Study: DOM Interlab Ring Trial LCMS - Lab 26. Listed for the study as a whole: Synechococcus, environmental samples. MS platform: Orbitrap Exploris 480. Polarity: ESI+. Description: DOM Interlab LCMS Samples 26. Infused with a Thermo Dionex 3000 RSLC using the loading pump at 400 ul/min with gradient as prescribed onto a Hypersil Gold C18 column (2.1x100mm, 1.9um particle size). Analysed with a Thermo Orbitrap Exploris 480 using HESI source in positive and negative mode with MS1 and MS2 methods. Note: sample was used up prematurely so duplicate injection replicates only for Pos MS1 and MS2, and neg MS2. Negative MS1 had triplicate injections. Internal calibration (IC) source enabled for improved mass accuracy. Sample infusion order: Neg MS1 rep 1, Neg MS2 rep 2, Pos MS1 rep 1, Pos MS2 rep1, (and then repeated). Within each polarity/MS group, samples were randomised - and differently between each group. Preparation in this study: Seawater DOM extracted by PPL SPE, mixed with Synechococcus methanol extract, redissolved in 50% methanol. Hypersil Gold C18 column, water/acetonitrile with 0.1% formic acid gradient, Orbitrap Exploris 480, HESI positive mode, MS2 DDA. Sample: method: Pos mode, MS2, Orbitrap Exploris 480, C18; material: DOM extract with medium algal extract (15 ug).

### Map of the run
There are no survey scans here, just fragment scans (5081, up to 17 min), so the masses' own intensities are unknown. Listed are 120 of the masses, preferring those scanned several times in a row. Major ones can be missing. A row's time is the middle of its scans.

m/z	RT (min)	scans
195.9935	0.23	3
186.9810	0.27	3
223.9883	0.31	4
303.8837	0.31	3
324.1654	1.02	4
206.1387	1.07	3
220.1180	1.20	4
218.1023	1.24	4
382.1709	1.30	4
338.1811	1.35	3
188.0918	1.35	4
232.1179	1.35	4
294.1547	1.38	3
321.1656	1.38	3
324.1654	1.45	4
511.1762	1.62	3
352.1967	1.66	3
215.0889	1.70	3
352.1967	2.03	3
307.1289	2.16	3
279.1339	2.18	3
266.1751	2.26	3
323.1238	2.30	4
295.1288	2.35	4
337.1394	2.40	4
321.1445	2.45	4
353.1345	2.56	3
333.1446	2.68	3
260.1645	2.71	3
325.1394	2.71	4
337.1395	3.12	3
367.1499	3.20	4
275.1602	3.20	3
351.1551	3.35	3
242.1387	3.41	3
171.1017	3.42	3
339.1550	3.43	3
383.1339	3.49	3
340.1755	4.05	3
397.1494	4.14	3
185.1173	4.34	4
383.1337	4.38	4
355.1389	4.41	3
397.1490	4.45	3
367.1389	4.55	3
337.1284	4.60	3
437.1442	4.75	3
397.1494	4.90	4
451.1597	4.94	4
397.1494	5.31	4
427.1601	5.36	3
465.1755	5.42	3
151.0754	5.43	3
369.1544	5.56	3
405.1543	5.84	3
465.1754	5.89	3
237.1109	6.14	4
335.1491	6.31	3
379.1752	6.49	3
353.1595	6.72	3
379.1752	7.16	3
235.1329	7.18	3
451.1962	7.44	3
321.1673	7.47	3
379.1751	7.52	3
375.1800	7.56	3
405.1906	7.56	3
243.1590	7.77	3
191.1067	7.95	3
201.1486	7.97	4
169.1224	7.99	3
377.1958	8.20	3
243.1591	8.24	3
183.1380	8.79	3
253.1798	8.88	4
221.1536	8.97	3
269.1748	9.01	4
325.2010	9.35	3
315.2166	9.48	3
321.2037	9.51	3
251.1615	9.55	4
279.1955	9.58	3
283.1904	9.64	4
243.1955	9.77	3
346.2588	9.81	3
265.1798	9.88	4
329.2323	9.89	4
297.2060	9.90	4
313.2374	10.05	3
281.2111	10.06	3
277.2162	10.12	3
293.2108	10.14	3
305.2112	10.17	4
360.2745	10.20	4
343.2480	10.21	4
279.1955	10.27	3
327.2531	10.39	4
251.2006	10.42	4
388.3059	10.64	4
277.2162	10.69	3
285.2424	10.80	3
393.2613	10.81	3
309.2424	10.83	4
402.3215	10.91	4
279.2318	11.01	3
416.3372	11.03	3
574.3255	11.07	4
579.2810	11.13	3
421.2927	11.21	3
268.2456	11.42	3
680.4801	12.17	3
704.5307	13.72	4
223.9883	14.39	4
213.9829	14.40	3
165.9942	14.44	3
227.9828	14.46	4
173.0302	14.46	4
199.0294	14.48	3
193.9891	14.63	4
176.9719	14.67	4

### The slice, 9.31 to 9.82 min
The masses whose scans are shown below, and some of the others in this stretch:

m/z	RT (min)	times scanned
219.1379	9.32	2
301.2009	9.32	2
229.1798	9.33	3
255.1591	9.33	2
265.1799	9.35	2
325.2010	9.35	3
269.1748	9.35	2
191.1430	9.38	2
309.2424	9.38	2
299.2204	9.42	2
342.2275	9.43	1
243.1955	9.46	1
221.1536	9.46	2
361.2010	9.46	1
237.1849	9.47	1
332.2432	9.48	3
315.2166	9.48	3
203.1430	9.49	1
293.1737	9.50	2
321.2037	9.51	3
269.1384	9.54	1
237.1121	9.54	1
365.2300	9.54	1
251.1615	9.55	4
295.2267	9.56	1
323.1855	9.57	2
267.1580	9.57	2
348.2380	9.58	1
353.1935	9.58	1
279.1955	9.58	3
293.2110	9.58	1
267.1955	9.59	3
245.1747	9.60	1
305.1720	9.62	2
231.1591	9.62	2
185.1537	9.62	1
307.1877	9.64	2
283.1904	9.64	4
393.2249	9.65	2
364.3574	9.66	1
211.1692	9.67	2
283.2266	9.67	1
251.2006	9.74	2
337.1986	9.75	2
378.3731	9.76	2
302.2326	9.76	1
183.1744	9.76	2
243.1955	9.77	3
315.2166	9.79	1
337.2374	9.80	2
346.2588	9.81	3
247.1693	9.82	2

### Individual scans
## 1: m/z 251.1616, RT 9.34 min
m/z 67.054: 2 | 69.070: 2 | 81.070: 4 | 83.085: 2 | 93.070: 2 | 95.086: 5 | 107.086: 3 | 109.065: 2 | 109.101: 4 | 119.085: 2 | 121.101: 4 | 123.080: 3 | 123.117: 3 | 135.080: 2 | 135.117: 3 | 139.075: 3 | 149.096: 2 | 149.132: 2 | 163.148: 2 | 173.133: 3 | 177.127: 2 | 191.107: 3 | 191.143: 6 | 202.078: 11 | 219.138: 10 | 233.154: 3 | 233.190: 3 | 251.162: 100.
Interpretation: Ion formula probably C13H24NaO3+.
Peak assignments:
m/z 251.162 C13H24NaO3+ (precursor)
m/z 191.143 C13H19O+
m/z 177.127 C12H17O+
m/z 173.133 C13H17+
m/z 163.148 C12H19+
m/z 149.132 C11H17+
m/z 149.096 C10H13O+
m/z 139.075 C8H11O2+
m/z 135.117 C10H15+
m/z 135.080 C9H11O+
m/z 123.117 C9H15+ (loss of C4H9NaO3)
m/z 123.080 C8H11O+
m/z 121.101 C9H13+
m/z 119.085 C9H11+
m/z 109.101 C8H13+ (loss of C5H11NaO3)
m/z 109.065 C7H9O+
m/z 107.086 C8H11+
m/z 95.086 C7H11+ (loss of C6H13NaO3)
m/z 93.070 C7H9+
m/z 83.085 C6H11+ (loss of C7H13NaO3)
m/z 81.070 C6H9+ (loss of C7H15NaO3)
m/z 69.070 C5H9+ (loss of C8H15NaO3)
m/z 67.054 C5H7+ (loss of C8H17NaO3)

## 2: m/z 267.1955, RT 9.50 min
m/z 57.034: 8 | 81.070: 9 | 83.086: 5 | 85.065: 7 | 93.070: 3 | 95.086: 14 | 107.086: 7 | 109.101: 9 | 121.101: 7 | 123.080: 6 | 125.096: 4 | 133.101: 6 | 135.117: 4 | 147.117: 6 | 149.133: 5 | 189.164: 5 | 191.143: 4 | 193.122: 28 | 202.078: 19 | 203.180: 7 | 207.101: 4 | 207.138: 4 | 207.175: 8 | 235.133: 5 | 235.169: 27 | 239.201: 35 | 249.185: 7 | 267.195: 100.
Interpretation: The ion is C16H27O3+.
Peak assignments:
m/z 267.195 C16H27O3+ (precursor)
m/z 249.185 C16H25O2+ (loss of H2O)
m/z 239.201 C15H27O2+ (loss of CO)
m/z 235.169 C15H23O2+ (loss of CH4O)
m/z 207.175 C14H23O+ (loss of C2H4O2)
m/z 207.138 C13H19O2+ (loss of C3H8O)
m/z 203.180 C15H23+ (loss of CH2O2 + H2O)
m/z 193.122 C12H17O2+ (loss of C4H10O)
m/z 191.143 C13H19O+ (loss of C3H8O2)
m/z 189.164 C14H21+ (loss of C2H6O3)
m/z 149.133 C11H17+ (loss of C5H10O3)
m/z 147.117 C11H15+ (loss of C5H12O3)
m/z 135.117 C10H15+ (loss of C6H12O3)
m/z 133.101 C10H13+ (loss of C6H14O3)
m/z 125.096 C8H13O+ (loss of C8H14O2)
m/z 123.080 C8H11O+ (loss of C8H16O2)
m/z 121.101 C9H13+ (loss of C7H14O3)
m/z 109.101 C8H13+ (loss of C8H14O3)
m/z 107.086 C8H11+ (loss of C8H16O3)
m/z 95.086 C7H11+ (loss of C9H16O3)
m/z 93.070 C7H9+ (loss of C9H18O3)
m/z 85.065 C5H9O+ (loss of C11H18O2)
m/z 83.086 C6H11+ (loss of C10H16O3)
m/z 81.070 C6H9+ (loss of C10H18O3)
m/z 57.034 C3H5O+

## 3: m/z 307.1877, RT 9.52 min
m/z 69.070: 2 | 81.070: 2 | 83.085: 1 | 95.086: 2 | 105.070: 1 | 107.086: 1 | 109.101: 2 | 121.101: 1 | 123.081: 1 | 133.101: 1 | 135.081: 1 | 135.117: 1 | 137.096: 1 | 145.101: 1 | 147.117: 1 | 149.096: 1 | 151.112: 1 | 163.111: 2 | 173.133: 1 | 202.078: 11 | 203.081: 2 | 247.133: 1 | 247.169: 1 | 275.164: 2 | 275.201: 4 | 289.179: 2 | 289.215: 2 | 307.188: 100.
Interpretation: Ion formula probably C16H28NaO4+.
Peak assignments:
m/z 307.188 C16H28NaO4+ (precursor)
m/z 247.169 C16H23O2+
m/z 173.133 C13H17+
m/z 163.111 C11H15O+
m/z 151.112 C10H15O+ (loss of C6H13NaO3)
m/z 149.096 C10H13O+
m/z 147.117 C11H15+
m/z 145.101 C11H13+
m/z 137.096 C9H13O+ (loss of C7H15NaO3)
m/z 135.117 C10H15+ (loss of C6H13NaO4)
m/z 135.081 C9H11O+
m/z 133.101 C10H13+
m/z 123.081 C8H11O+ (loss of C8H17NaO3)
m/z 121.101 C9H13+ (loss of C7H15NaO4)
m/z 109.101 C8H13+ (loss of C8H15NaO4)
m/z 107.086 C8H11+
m/z 105.070 C8H9+
m/z 95.086 C7H11+
m/z 83.085 C6H11+
m/z 81.070 C6H9+
m/z 69.070 C5H9+

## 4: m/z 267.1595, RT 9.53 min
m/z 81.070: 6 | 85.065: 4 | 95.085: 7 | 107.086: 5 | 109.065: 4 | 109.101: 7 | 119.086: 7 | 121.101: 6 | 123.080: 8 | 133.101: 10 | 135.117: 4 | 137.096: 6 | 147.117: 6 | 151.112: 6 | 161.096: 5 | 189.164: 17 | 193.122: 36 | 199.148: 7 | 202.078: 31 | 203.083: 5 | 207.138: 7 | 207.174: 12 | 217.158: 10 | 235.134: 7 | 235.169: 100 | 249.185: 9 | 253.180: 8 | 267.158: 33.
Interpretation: Likely formula C15H22O4 ([M+H]+, ion C15H23O4+).

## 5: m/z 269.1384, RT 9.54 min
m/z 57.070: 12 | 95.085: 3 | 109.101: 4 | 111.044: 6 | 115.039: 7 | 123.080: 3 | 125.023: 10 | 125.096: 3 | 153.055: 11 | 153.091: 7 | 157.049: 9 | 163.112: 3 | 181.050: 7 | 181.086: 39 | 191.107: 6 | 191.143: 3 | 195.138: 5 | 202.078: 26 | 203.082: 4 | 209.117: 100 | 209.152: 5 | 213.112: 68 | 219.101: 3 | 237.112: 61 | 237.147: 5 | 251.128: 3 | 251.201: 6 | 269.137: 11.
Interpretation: The ion is C14H21O5+.
Peak assignments:
m/z 269.137 C14H21O5+ (precursor)
m/z 237.112 C13H17O4+ (loss of CH4O)
m/z 213.112 C11H17O4+ (loss of C3H4O)
m/z 209.117 C12H17O3+ (loss of C2H4O2)
m/z 195.138 C12H19O2+ (loss of C2H2O3)
m/z 191.107 C12H15O2+ (loss of C2H6O3)
m/z 181.086 C10H13O3+ (loss of C4H8O2)
m/z 181.050 C9H9O4+ (loss of C5H12O)
m/z 157.049 C7H9O4+ (loss of C7H12O)
m/z 153.091 C9H13O2+ (loss of C5H8O3)
m/z 153.055 C8H9O3+ (loss of C6H12O2)
m/z 125.023 C6H5O3+ (loss of C8H16O2)
m/z 115.039 C5H7O3+ (loss of C9H14O2)
m/z 111.044 C6H7O2+ (loss of C8H14O3)
m/z 57.070 C4H9+

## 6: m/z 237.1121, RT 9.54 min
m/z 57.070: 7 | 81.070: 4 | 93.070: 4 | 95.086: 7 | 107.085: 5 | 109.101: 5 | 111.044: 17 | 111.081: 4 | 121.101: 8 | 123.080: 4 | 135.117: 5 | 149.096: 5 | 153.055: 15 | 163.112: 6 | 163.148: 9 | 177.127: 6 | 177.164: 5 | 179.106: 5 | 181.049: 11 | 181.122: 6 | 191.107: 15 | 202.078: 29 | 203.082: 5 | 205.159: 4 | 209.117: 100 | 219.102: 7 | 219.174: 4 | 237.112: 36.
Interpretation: The ion is C13H17O4+.
Peak assignments:
m/z 237.112 C13H17O4+ (precursor)
m/z 219.102 C13H15O3+ (loss of H2O)
m/z 209.117 C12H17O3+ (loss of CO)
m/z 191.107 C12H15O2+ (loss of CH2O2)
m/z 181.122 C11H17O2+ (loss of C2O2)
m/z 181.049 C9H9O4+ (loss of C4H8)
m/z 179.106 C11H15O2+ (loss of C2H2O2)
m/z 163.112 C11H15O+ (loss of C2H2O3)
m/z 153.055 C8H9O3+ (loss of C5H8O)
m/z 149.096 C10H13O+ (loss of C3H4O3)
m/z 135.117 C10H15+ (loss of C3H2O4)
m/z 123.080 C8H11O+ (loss of C5H6O3)
m/z 121.101 C9H13+ (loss of C4H4O4)
m/z 111.044 C6H7O2+ (loss of C7H10O2)
m/z 109.101 C8H13+ (loss of C5H4O4)
m/z 107.085 C8H11+ (loss of C5H6O4)
m/z 95.086 C7H11+ (loss of C6H6O4)
m/z 93.070 C7H9+ (loss of C6H8O4)
m/z 81.070 C6H9+ (loss of C7H8O4)
m/z 57.070 C4H9+ (loss of C9H8O4)

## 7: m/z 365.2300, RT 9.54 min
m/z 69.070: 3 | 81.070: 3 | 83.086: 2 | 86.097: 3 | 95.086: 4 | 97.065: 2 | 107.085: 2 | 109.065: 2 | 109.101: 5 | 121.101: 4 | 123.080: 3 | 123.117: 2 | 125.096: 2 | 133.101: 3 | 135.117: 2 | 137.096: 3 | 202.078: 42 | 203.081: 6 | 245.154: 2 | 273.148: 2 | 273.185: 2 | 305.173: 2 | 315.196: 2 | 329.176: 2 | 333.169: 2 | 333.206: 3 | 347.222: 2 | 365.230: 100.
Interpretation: Ion formula probably C19H34NaO5+.

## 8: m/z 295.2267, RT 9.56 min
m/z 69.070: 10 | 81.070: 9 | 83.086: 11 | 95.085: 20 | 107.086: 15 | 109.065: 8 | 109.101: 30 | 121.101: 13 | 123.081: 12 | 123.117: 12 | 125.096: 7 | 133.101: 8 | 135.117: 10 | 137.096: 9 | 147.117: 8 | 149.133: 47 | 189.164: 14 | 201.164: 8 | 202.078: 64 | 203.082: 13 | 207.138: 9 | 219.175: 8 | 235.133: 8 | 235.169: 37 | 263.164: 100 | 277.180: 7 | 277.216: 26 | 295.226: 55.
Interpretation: The ion is C18H31O3+.
Peak assignments:
m/z 295.226 C18H31O3+ (precursor)
m/z 277.216 C18H29O2+ (loss of H2O)
m/z 235.169 C15H23O2+ (loss of C3H8O)
m/z 219.175 C15H23O+ (loss of C3H8O2)
m/z 207.138 C13H19O2+ (loss of C5H12O)
m/z 201.164 C15H21+
m/z 189.164 C14H21+ (loss of C4H10O3)
m/z 149.133 C11H17+ (loss of C7H14O3)
m/z 147.117 C11H15+ (loss of C7H16O3)
m/z 137.096 C9H13O+ (loss of C9H18O2)
m/z 135.117 C10H15+ (loss of C8H16O3)
m/z 133.101 C10H13+ (loss of C8H18O3)
m/z 125.096 C8H13O+ (loss of C10H18O2)
m/z 123.117 C9H15+ (loss of C9H16O3)
m/z 123.081 C8H11O+ (loss of C10H20O2)
m/z 121.101 C9H13+ (loss of C9H18O3)
m/z 109.101 C8H13+ (loss of C10H18O3)
m/z 109.065 C7H9O+ (loss of C11H22O2)
m/z 107.086 C8H11+ (loss of C10H20O3)
m/z 95.085 C7H11+
m/z 83.086 C6H11+
m/z 81.070 C6H9+
m/z 69.070 C5H9+

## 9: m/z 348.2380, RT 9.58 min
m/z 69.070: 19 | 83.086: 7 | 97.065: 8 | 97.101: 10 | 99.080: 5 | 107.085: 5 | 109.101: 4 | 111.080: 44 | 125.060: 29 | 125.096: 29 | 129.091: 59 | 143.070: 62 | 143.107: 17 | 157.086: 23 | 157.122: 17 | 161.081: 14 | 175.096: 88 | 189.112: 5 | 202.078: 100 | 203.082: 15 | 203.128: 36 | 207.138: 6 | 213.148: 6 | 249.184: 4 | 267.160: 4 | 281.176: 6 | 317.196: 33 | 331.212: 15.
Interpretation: Likely formula C17H30O6 ([M+NH4]+, ion C17H34NO6+).
Peak assignments:
m/z 331.212 C17H31O6+ (loss of NH3)
m/z 317.196 C16H29O6+ (loss of CH5N)
m/z 213.148 C12H21O3+ (loss of C5H13NO3)
m/z 203.128 C10H19O4+ (loss of C7H15NO2)
m/z 189.112 C9H17O4+ (loss of C8H17NO2)
m/z 175.096 C8H15O4+ (loss of C9H19NO2)
m/z 161.081 C7H13O4+ (loss of C10H21NO2)
m/z 157.122 C9H17O2+ (loss of C8H17NO4)
m/z 157.086 C8H13O3+ (loss of C9H21NO3)
m/z 143.107 C8H15O2+
m/z 143.070 C7H11O3+
m/z 129.091 C7H13O2+
m/z 125.096 C8H13O+
m/z 125.060 C7H9O2+
m/z 111.080 C7H11O+
m/z 109.101 C8H13+
m/z 107.085 C8H11+
m/z 99.080 C6H11O+
m/z 97.101 C7H13+
m/z 97.065 C6H9O+
m/z 83.086 C6H11+
m/z 69.070 C5H9+

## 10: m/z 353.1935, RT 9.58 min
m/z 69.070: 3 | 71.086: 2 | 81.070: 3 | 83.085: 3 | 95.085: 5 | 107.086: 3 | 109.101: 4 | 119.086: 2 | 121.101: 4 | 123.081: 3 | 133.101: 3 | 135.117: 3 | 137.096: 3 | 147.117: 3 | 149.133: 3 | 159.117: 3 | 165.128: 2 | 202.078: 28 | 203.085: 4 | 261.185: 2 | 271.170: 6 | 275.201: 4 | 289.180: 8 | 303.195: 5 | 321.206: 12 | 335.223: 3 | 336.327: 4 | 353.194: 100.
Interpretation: Appears at about the same time as scan 9, and the two masses fit one molecule, C17H30O6, as [M+NH4]+ there and [M+Na]+ here. So this ion is probably C17H30NaO6+.

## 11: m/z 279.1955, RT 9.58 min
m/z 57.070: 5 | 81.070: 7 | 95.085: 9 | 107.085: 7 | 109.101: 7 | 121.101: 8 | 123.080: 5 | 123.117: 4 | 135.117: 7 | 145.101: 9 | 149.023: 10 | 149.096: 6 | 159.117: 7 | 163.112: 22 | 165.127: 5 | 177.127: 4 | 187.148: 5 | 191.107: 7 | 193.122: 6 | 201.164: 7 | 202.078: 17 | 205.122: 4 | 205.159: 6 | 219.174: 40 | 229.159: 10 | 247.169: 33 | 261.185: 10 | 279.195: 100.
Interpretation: The ion is C17H27O3+.
Peak assignments:
m/z 279.195 C17H27O3+ (precursor)
m/z 261.185 C17H25O2+ (loss of H2O)
m/z 247.169 C16H23O2+ (loss of CH4O)
m/z 229.159 C16H21O+
m/z 219.174 C15H23O+ (loss of C2H4O2)
m/z 205.159 C14H21O+ (loss of C3H6O2)
m/z 205.122 C13H17O2+ (loss of C4H10O)
m/z 201.164 C15H21+ (loss of C2H6O3)
m/z 193.122 C12H17O2+ (loss of C5H10O)
m/z 191.107 C12H15O2+ (loss of C5H12O)
m/z 187.148 C14H19+ (loss of C3H8O3)
m/z 177.127 C12H17O+ (loss of C5H10O2)
m/z 165.127 C11H17O+ (loss of C6H10O2)
m/z 163.112 C11H15O+ (loss of C6H12O2)
m/z 159.117 C12H15+ (loss of C5H12O3)
m/z 149.096 C10H13O+ (loss of C7H14O2)
m/z 145.101 C11H13+ (loss of C6H14O3)
m/z 135.117 C10H15+ (loss of C7H12O3)
m/z 123.117 C9H15+ (loss of C8H12O3)
m/z 123.080 C8H11O+ (loss of C9H16O2)
m/z 121.101 C9H13+ (loss of C8H14O3)
m/z 109.101 C8H13+ (loss of C9H14O3)
m/z 107.085 C8H11+ (loss of C9H16O3)
m/z 95.085 C7H11+ (loss of C10H16O3)
m/z 81.070 C6H9+ (loss of C11H18O3)
m/z 57.070 C4H9+

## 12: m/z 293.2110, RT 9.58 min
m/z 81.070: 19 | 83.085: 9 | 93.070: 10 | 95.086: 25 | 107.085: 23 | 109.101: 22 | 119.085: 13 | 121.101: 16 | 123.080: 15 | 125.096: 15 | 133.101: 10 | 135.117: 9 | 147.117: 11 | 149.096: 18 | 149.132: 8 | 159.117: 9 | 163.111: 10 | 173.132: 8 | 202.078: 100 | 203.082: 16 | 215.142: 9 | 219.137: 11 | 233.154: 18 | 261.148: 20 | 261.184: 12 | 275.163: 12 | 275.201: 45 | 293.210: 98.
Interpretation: The ion is C18H29O3+.
Peak assignments:
m/z 293.210 C18H29O3+ (precursor)
m/z 275.201 C18H27O2+ (loss of H2O)
m/z 233.154 C15H21O2+ (loss of C3H8O)
m/z 219.137 C14H19O2+ (loss of C4H10O)
m/z 215.142 C15H19O+
m/z 173.132 C13H17+ (loss of C5H12O3)
m/z 163.111 C11H15O+ (loss of C7H14O2)
m/z 159.117 C12H15+ (loss of C6H14O3)
m/z 149.132 C11H17+ (loss of C7H12O3)
m/z 149.096 C10H13O+ (loss of C8H16O2)
m/z 147.117 C11H15+ (loss of C7H14O3)
m/z 135.117 C10H15+ (loss of C8H14O3)
m/z 133.101 C10H13+ (loss of C8H16O3)
m/z 125.096 C8H13O+ (loss of C10H16O2)
m/z 123.080 C8H11O+ (loss of C10H18O2)
m/z 121.101 C9H13+ (loss of C9H16O3)
m/z 119.085 C9H11+ (loss of C9H18O3)
m/z 109.101 C8H13+ (loss of C10H16O3)
m/z 107.085 C8H11+ (loss of C10H18O3)
m/z 95.086 C7H11+ (loss of C11H18O3)
m/z 93.070 C7H9+
m/z 83.085 C6H11+
m/z 81.070 C6H9+

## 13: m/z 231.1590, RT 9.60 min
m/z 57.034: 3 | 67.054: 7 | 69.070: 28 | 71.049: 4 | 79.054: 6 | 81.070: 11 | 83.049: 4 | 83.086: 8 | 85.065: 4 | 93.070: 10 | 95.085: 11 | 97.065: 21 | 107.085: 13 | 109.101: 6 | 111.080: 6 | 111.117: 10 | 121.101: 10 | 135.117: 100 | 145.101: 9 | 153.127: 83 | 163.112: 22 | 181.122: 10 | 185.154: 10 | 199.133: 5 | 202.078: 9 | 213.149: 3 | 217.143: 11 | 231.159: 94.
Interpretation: The ion is C12H23O4+.
Peak assignments:
m/z 231.159 C12H23O4+ (precursor)
m/z 217.143 C11H21O4+ (loss of CH2)
m/z 199.133 C11H19O3+ (loss of CH4O)
m/z 185.154 C11H21O2+ (loss of CH2O2)
m/z 181.122 C11H17O2+
m/z 163.112 C11H15O+
m/z 153.127 C10H17O+ (loss of C2H6O3)
m/z 145.101 C11H13+
m/z 135.117 C10H15+
m/z 121.101 C9H13+
m/z 111.117 C8H15+ (loss of C4H8O4)
m/z 111.080 C7H11O+ (loss of C5H12O3)
m/z 109.101 C8H13+ (loss of C4H10O4)
m/z 107.085 C8H11+
m/z 97.065 C6H9O+ (loss of C6H14O3)
m/z 95.085 C7H11+ (loss of C5H12O4)
m/z 93.070 C7H9+
m/z 85.065 C5H9O+ (loss of C7H14O3)
m/z 83.086 C6H11+ (loss of C6H12O4)
m/z 81.070 C6H9+ (loss of C6H14O4)
m/z 79.054 C6H7+
m/z 69.070 C5H9+ (loss of C7H14O4)
m/z 67.054 C5H7+ (loss of C7H16O4)

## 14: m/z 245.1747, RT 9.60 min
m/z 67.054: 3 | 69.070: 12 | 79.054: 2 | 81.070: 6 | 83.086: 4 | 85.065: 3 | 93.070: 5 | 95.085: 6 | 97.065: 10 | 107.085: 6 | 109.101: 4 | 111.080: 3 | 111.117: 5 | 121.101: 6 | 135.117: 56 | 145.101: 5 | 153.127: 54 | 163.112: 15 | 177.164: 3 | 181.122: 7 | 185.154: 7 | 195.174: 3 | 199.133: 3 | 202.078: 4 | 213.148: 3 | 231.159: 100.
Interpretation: Likely formula C13H24O4 ([M+H]+, ion C13H25O4+). Likely class: Fatty Acyls.
Possible structures for C13H24O4 [M+H]+ (probability):
Dimethyl undecanedioate, COC(=O)CCCCCCCCCC(=O)OC 14%
12-methoxy-12-oxododecanoic acid, COC(=O)CCCCCCCCCCC(=O)O 4%
none of these 82%
Peak assignments:
m/z 231.159 C12H23O4+ (loss of CH2)
m/z 185.154 C11H21O2+ (loss of C2H4O2)
m/z 181.122 C11H17O2+
m/z 163.112 C11H15O+
m/z 153.127 C10H17O+ (loss of C3H8O3)
m/z 145.101 C11H13+
m/z 135.117 C10H15+
m/z 121.101 C9H13+
m/z 111.117 C8H15+ (loss of C5H10O4)
m/z 107.085 C8H11+
m/z 97.065 C6H9O+ (loss of C7H16O3)
m/z 95.085 C7H11+ (loss of C6H14O4)
m/z 93.070 C7H9+
m/z 83.086 C6H11+ (loss of C7H14O4)
m/z 81.070 C6H9+ (loss of C7H16O4)
m/z 69.070 C5H9+ (loss of C8H16O4)

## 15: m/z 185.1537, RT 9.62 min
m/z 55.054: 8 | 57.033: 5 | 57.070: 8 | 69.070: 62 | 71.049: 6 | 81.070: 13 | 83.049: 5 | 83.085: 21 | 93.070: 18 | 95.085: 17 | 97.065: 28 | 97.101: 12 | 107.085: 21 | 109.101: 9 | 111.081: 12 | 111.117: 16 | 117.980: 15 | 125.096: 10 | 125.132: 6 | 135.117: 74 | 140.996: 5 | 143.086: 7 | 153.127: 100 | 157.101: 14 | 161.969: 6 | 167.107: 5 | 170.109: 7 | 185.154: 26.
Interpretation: The ion is C11H21O2+.
Peak assignments:
m/z 185.154 C11H21O2+ (precursor)
m/z 153.127 C10H17O+ (loss of CH4O)
m/z 135.117 C10H15+
m/z 125.132 C9H17+ (loss of C2H4O2)
m/z 125.096 C8H13O+ (loss of C3H8O)
m/z 111.117 C8H15+ (loss of C3H6O2)
m/z 111.081 C7H11O+ (loss of C4H10O)
m/z 109.101 C8H13+ (loss of C3H8O2)
m/z 107.085 C8H11+
m/z 97.101 C7H13+ (loss of C4H8O2)
m/z 97.065 C6H9O+ (loss of C5H12O)
m/z 95.085 C7H11+ (loss of C4H10O2)
m/z 93.070 C7H9+
m/z 83.085 C6H11+ (loss of C5H10O2)
m/z 83.049 C5H7O+ (loss of C6H14O)
m/z 81.070 C6H9+ (loss of C5H12O2)
m/z 71.049 C4H7O+ (loss of C7H14O)
m/z 69.070 C5H9+ (loss of C6H12O2)
m/z 57.070 C4H9+ (loss of C7H12O2)
m/z 57.033 C3H5O+ (loss of C8H16O)
m/z 55.054 C4H7+ (loss of C7H14O2)

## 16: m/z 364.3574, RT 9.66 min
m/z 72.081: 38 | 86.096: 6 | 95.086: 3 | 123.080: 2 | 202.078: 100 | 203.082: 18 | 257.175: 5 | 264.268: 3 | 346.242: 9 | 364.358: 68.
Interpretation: Likely formula C24H45NO ([M+H]+, ion C24H46NO+).

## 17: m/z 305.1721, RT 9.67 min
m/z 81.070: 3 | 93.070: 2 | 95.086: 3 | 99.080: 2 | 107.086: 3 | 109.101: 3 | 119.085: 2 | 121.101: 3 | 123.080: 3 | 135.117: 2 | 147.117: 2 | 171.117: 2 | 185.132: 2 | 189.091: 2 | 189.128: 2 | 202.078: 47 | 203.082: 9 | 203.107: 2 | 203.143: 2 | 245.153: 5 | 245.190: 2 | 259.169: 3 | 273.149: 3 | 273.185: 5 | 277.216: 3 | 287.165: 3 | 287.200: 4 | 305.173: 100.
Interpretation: The ion is C16H26NaO4+. Another ion of the same compound would help confirm this.

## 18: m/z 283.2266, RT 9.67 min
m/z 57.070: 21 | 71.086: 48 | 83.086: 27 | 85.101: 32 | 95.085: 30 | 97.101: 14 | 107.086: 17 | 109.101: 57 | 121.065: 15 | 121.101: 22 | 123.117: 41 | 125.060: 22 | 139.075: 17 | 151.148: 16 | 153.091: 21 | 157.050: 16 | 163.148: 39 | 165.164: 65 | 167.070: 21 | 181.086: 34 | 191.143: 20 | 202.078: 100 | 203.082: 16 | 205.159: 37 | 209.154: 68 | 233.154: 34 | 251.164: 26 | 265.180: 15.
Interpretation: Ion formula probably C17H31O3+.
Peak assignments:
m/z 209.154 C13H21O2+ (loss of C4H10O)
m/z 205.159 C14H21O+
m/z 165.164 C12H21+ (loss of C5H10O3)
m/z 163.148 C12H19+ (loss of C5H12O3)
m/z 153.091 C9H13O2+ (loss of C8H18O)
m/z 151.148 C11H19+ (loss of C6H12O3)
m/z 139.075 C8H11O2+ (loss of C9H20O)
m/z 125.060 C7H9O2+ (loss of C10H22O)
m/z 123.117 C9H15+ (loss of C8H16O3)
m/z 121.101 C9H13+ (loss of C8H18O3)
m/z 121.065 C8H9O+
m/z 109.101 C8H13+ (loss of C9H18O3)
m/z 107.086 C8H11+ (loss of C9H20O3)
m/z 97.101 C7H13+ (loss of C10H18O3)
m/z 95.085 C7H11+ (loss of C10H20O3)
m/z 85.101 C6H13+ (loss of C11H18O3)
m/z 83.086 C6H11+
m/z 71.086 C5H11+
m/z 57.070 C4H9+

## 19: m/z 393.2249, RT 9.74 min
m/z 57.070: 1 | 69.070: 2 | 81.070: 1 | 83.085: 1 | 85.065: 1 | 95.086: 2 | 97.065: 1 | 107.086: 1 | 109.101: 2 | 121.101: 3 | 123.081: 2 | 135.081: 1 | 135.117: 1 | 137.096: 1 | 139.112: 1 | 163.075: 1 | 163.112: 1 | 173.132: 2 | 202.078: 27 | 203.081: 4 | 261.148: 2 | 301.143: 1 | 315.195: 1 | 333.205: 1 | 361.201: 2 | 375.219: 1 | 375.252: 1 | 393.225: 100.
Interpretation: Ion formula probably C20H34NaO6+. Another ion of the same compound would help confirm this.

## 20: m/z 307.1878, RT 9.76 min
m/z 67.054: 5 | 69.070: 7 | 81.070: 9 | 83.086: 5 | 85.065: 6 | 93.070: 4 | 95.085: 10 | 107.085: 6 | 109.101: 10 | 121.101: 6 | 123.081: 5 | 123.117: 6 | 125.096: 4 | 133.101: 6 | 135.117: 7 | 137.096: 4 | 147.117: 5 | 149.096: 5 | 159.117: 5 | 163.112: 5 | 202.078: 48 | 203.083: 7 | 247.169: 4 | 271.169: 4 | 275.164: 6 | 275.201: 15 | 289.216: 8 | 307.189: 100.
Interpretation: Ion formula probably C16H28NaO4+.
Peak assignments:
m/z 307.189 C16H28NaO4+ (precursor)
m/z 247.169 C16H23O2+
m/z 163.112 C11H15O+
m/z 159.117 C12H15+
m/z 149.096 C10H13O+
m/z 147.117 C11H15+
m/z 137.096 C9H13O+ (loss of C7H15NaO3)
m/z 135.117 C10H15+ (loss of C6H13NaO4)
m/z 133.101 C10H13+
m/z 125.096 C8H13O+ (loss of C8H15NaO3)
m/z 123.117 C9H15+ (loss of C7H13NaO4)
m/z 123.081 C8H11O+ (loss of C8H17NaO3)
m/z 121.101 C9H13+ (loss of C7H15NaO4)
m/z 109.101 C8H13+ (loss of C8H15NaO4)
m/z 107.085 C8H11+
m/z 95.085 C7H11+
m/z 93.070 C7H9+
m/z 85.065 C5H9O+
m/z 83.086 C6H11+
m/z 81.070 C6H9+
m/z 69.070 C5H9+
m/z 67.054 C5H7+

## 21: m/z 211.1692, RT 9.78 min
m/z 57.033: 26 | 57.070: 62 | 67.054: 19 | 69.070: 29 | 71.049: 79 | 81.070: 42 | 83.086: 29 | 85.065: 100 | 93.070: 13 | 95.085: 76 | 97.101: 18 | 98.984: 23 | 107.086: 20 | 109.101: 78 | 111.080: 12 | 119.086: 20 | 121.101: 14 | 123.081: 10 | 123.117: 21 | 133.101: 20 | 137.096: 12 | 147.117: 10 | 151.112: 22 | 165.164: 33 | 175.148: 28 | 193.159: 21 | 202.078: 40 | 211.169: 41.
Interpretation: The ion is C13H23O2+.
Peak assignments:
m/z 211.169 C13H23O2+ (precursor)
m/z 193.159 C13H21O+ (loss of H2O)
m/z 175.148 C13H19+ (loss of 2 H2O)
m/z 165.164 C12H21+ (loss of CH2O2)
m/z 151.112 C10H15O+ (loss of C3H8O)
m/z 147.117 C11H15+
m/z 137.096 C9H13O+ (loss of C4H10O)
m/z 133.101 C10H13+
m/z 123.117 C9H15+ (loss of C4H8O2)
m/z 123.081 C8H11O+ (loss of C5H12O)
m/z 121.101 C9H13+ (loss of C4H10O2)
m/z 111.080 C7H11O+ (loss of C6H12O)
m/z 109.101 C8H13+ (loss of C5H10O2)
m/z 107.086 C8H11+ (loss of C5H12O2)
m/z 97.101 C7H13+ (loss of C6H10O2)
m/z 95.085 C7H11+ (loss of C6H12O2)
m/z 93.070 C7H9+ (loss of C6H14O2)
m/z 85.065 C5H9O+ (loss of C8H14O)
m/z 83.086 C6H11+ (loss of C7H12O2)
m/z 81.070 C6H9+ (loss of C7H14O2)
m/z 71.049 C4H7O+ (loss of C9H16O)
m/z 69.070 C5H9+ (loss of C8H14O2)
m/z 67.054 C5H7+ (loss of C8H16O2)
m/z 57.070 C4H9+ (loss of C9H14O2)
m/z 57.033 C3H5O+ (loss of C10H18O)

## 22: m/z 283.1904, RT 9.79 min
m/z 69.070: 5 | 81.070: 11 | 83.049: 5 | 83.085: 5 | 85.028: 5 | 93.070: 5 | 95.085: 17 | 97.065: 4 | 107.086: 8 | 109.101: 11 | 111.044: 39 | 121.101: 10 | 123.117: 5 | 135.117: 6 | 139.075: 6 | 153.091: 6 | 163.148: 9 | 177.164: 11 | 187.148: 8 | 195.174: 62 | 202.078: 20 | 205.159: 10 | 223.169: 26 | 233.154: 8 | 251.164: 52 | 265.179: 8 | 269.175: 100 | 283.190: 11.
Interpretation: The ion is C16H27O4+.
Peak assignments:
m/z 283.190 C16H27O4+ (precursor)
m/z 269.175 C15H25O4+ (loss of CH2)
m/z 265.179 C16H25O3+ (loss of H2O)
m/z 251.164 C15H23O3+ (loss of CH4O)
m/z 233.154 C15H21O2+
m/z 223.169 C14H23O2+ (loss of C2H4O2)
m/z 205.159 C14H21O+ (loss of C2H6O3)
m/z 195.174 C13H23O+ (loss of C3H4O3)
m/z 187.148 C14H19+
m/z 177.164 C13H21+ (loss of C3H6O4)
m/z 163.148 C12H19+ (loss of C4H8O4)
m/z 153.091 C9H13O2+ (loss of C7H14O2)
m/z 139.075 C8H11O2+ (loss of C8H16O2)
m/z 135.117 C10H15+ (loss of C6H12O4)
m/z 123.117 C9H15+ (loss of C7H12O4)
m/z 121.101 C9H13+ (loss of C7H14O4)
m/z 111.044 C6H7O2+ (loss of C10H20O2)
m/z 109.101 C8H13+ (loss of C8H14O4)
m/z 107.086 C8H11+ (loss of C8H16O4)
m/z 97.065 C6H9O+ (loss of C10H18O3)
m/z 95.085 C7H11+ (loss of C9H16O4)
m/z 93.070 C7H9+ (loss of C9H18O4)
m/z 85.028 C4H5O2+ (loss of C12H22O2)
m/z 83.085 C6H11+
m/z 83.049 C5H7O+
m/z 81.070 C6H9+
m/z 69.070 C5H9+

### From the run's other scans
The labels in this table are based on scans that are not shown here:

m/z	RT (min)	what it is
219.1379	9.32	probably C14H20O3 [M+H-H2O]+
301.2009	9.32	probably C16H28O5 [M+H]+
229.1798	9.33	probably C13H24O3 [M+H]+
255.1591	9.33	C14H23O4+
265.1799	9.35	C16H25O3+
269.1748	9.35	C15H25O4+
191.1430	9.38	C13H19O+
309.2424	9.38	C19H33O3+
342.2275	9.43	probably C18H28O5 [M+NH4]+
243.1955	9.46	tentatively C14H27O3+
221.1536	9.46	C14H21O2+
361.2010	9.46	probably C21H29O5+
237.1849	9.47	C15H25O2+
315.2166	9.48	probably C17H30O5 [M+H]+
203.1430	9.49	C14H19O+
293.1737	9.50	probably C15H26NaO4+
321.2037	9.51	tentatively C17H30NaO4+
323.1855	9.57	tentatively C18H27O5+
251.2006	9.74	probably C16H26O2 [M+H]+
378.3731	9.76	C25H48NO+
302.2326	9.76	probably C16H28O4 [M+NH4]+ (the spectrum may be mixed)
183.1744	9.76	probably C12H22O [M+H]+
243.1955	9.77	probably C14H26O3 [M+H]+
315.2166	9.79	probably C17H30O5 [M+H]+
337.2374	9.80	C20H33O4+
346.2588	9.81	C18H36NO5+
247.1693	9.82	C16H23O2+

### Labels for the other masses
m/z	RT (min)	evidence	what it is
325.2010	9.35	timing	probably [M+H]+ of the molecule that gives 342.2275 (C18H28O5)
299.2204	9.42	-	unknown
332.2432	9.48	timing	probably [M+NH4]+ of the molecule that gives 315.2166 (C17H30O5)
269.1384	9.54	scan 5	C14H21O5+
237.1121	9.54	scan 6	C13H17O4+
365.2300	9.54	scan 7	tentatively C19H34NaO5+
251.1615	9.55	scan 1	tentatively C13H24NaO3+
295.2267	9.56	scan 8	C18H31O3+
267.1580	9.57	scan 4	probably C15H22O4 [M+H]+
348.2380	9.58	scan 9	probably C17H30O6 [M+NH4]+
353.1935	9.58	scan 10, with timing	probably [M+Na]+ of the molecule that gives 348.2380 (C17H30O6)
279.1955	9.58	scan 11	C17H27O3+
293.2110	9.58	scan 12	C18H29O3+
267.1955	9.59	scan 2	C16H27O3+, in a PEG-type series, so probably a contaminant
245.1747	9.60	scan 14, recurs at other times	probably C13H24O4 [M+H]+ (perhaps background, or a peak's tail)
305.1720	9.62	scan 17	probably C16H26NaO4+
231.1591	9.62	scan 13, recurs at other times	C12H23O4+ (perhaps background, or a peak's tail)
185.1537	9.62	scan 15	C11H21O2+
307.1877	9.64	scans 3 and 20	tentatively C16H28NaO4+
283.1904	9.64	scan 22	C16H27O4+
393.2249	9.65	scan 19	tentatively C20H34NaO6+
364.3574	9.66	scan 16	probably C24H45NO [M+H]+
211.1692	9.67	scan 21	C13H23O2+
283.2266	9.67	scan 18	tentatively C17H31O3+
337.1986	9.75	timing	probably [M+Na]+ of the molecule that gives 315.2166 (C17H30O5)

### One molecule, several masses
- At 9.43 min, 2 masses probably come from one molecule, C18H28O5: 342.2275 [M+NH4]+ and 325.2010 [M+H]+.
- At 9.48 min, 2 masses probably come from one molecule, C17H30O5: 315.2166 [M+H]+ and 332.2432 [M+NH4]+.
- At 9.58 min, 2 masses probably come from one molecule, C17H30O6: 348.2380 [M+NH4]+ and 353.1935 [M+Na]+.
- At 9.79 min, 2 masses probably come from one molecule, C17H30O5: 315.2166 [M+H]+ and 337.1986 [M+Na]+.